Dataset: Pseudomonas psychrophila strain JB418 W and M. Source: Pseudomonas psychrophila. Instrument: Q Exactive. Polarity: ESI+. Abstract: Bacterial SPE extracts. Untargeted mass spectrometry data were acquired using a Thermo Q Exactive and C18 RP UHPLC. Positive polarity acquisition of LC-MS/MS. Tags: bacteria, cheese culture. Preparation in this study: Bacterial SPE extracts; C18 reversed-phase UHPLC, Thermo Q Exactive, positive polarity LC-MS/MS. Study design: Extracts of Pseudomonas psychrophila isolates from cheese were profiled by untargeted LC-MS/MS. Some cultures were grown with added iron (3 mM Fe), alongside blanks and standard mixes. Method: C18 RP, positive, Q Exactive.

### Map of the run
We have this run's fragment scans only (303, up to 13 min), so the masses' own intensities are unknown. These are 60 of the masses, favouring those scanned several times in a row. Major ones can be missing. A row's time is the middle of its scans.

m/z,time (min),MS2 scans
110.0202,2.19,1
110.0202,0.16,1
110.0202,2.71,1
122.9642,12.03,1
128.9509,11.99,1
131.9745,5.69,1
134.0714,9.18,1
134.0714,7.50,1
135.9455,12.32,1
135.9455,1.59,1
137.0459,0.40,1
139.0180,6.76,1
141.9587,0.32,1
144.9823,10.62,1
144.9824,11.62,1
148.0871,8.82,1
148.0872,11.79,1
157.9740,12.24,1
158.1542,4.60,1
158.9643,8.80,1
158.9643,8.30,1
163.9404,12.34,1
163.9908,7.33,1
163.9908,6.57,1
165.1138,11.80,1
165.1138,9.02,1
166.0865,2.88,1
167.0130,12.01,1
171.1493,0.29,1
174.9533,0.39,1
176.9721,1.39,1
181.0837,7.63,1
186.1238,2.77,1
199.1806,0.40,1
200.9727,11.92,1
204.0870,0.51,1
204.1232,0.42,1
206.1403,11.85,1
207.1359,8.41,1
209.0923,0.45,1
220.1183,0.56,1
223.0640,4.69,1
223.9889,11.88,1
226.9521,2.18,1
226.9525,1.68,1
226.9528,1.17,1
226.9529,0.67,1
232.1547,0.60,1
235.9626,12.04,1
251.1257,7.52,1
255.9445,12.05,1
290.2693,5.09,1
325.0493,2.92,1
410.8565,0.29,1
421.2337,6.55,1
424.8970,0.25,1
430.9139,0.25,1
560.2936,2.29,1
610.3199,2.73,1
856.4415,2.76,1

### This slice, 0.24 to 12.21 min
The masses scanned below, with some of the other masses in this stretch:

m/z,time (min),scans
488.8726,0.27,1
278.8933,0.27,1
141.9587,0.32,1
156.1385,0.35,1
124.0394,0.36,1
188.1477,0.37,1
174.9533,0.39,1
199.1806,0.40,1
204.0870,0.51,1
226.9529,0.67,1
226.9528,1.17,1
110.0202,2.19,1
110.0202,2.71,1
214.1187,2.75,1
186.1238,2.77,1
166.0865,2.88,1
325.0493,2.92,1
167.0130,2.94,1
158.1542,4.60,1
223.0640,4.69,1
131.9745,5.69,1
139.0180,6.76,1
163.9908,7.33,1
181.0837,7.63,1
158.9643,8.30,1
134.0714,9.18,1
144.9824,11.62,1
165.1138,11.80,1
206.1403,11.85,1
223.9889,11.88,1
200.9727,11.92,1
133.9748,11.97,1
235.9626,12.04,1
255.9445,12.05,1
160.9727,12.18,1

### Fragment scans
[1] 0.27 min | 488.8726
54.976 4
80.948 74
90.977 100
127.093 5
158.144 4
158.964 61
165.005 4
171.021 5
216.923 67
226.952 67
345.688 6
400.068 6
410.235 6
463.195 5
Likely inorganic or metal-containing ion. (p = 0.80)

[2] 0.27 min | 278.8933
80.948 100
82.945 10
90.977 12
Likely inorganic or metal-containing ion. (p = 0.80)

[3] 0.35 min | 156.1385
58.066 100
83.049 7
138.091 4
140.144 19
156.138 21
Likely Triacetonamine, CC1(C)CC(=O)CC(C)(C)N1 (C9H17NO, [M+H]+). (p = 0.83). Class: Piperidines.
Possible structures for C9H17NO [M+H]+ (probability):
  Triacetonamine, CC1(C)CC(=O)CC(C)(C)N1, p=83%
  not listed, p=17%
Peaks:
  58.066: C3H8N+ (loss of C6H10O)
  83.049: C5H7O+ (loss of C4H11N)
  156.138: C9H18NO+ (precursor)

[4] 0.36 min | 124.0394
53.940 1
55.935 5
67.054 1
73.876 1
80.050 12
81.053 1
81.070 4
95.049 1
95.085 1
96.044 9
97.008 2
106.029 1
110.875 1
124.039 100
Tentative composition C6H6NO2+. This ion alone may not settle the call. (p = 0.82).
Peaks:
  80.050: C5H6N+ (loss of CO2)
  96.044: C5H6NO+ (loss of CO)
  106.029: C6H4NO+ (loss of H2O)
  124.039: C6H6NO2+ (precursor)

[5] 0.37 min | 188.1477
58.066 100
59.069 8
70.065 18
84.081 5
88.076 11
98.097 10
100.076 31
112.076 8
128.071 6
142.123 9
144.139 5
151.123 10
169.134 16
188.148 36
Composition C9H19N2O2+; not identified further. What was isolated is the M+1 isotope of that ion. (p = 0.96)

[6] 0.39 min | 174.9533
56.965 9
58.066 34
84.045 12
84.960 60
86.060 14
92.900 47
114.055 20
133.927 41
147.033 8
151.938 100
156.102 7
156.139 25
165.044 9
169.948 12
Unknown.

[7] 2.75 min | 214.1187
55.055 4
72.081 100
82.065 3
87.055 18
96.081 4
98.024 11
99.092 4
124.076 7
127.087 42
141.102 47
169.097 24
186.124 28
Composition C9H16N3O3+; not identified further. (p = 0.97). Class: Carboxylic acids and derivatives.
Possible structures (probability):
  Asn-Val, CC(C)C(NC(=O)C(N)CC(N)=O)C(=O)O as [M+H-H2O]+, p=22%
  2-[(2S,5S)-3,6-dioxo-5-propan-2-ylpiperazin-2-yl]acetamide, CC(C)C1NC(=O)C(CC(N)=O)NC1=O as [M+H]+ (in silico), p=13%
  not listed, p=65%
Peaks:
  55.055: C4H7+ (loss of C5H9N3O3)
  72.081: C4H10N+ (loss of C5H6N2O3)
  87.055: C3H7N2O+ (loss of C6H9NO2)
  98.024: C4H4NO2+ (loss of C5H12N2O)
  124.076: C7H10NO+ (loss of C2H6N2O2)
  127.087: C6H11N2O+ (loss of C3H5NO2)
  141.102: C7H13N2O+ (loss of C2H3NO2)
  169.097: C8H13N2O2+ (loss of CH3NO)
  186.124: C8H16N3O2+ (loss of CO)

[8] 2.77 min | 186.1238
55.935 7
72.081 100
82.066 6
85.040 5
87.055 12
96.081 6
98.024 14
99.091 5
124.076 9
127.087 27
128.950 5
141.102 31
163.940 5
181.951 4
Tentative composition C8H16N3O2+. (p = 0.89). Class: Carboxylic acids and derivatives. Possibly formed in the source.
Peaks:
  72.081: C4H10N+ (loss of C4H6N2O2)
  82.066: C5H8N+ (loss of C3H8N2O2)
  85.040: C3H5N2O+ (loss of C5H11NO)
  87.055: C3H7N2O+ (loss of C5H9NO)
  96.081: C6H10N+ (loss of C2H6N2O2)
  98.024: C4H4NO2+ (loss of C4H12N2)
  99.091: C5H11N2+ (loss of C3H5NO2)
  124.076: C7H10NO+ (loss of CH6N2O)
  127.087: C6H11N2O+ (loss of C2H5NO)
  141.102: C7H13N2O+ (loss of CH3NO)

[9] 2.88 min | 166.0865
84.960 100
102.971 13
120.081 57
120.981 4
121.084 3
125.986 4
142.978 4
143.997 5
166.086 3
Composition C9H12NO2+; not identified further. This scan alone may not settle the call. Some main peaks are unassigned, so the spectrum may be mixed.

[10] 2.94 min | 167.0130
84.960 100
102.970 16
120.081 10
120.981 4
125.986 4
Probably not a sample metabolite as such: calcium adduct ion, CaC5H7N2O2+. (p = 0.86)

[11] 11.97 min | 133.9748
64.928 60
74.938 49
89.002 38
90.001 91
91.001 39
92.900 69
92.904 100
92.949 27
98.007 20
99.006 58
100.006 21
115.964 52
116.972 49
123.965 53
Likely inorganic or metal-containing ion. (p = 0.80)

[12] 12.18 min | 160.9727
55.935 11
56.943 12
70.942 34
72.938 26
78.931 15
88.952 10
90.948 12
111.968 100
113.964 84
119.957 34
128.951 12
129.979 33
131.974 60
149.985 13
Likely inorganic or metal-containing ion. (p = 0.80)

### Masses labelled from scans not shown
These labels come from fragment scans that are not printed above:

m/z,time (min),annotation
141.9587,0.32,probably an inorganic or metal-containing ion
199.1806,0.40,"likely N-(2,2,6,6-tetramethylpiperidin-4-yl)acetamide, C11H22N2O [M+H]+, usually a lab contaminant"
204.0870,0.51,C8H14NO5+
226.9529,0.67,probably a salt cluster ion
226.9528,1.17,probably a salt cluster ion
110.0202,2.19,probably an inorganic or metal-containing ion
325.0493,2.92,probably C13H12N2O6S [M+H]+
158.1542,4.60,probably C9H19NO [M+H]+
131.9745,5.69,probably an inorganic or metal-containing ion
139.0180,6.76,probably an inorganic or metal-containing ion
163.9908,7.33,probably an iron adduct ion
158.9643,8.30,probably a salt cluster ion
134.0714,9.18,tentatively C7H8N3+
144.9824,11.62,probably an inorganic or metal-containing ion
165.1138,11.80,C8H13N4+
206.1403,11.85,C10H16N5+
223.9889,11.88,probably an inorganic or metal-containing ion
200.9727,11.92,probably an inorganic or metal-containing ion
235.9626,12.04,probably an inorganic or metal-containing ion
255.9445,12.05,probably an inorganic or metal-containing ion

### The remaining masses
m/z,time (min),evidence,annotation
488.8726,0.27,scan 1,probably an inorganic or metal-containing ion
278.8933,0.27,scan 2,probably an inorganic or metal-containing ion
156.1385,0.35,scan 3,"likely Triacetonamine, C9H17NO [M+H]+, usually a lab contaminant"
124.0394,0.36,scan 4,tentatively C6H6NO2+
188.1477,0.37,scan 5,perhaps an isotope peak of C9H19N2O2+
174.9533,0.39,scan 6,unknown
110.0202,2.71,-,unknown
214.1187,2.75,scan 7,C9H16N3O3+
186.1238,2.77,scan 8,tentatively C8H16N3O2+
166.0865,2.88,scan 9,probably C9H12NO2+ (the spectrum may be mixed)
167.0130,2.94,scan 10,probably a calcium adduct ion
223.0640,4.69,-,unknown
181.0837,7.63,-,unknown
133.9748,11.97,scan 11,probably an inorganic or metal-containing ion
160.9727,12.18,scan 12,probably an inorganic or metal-containing ion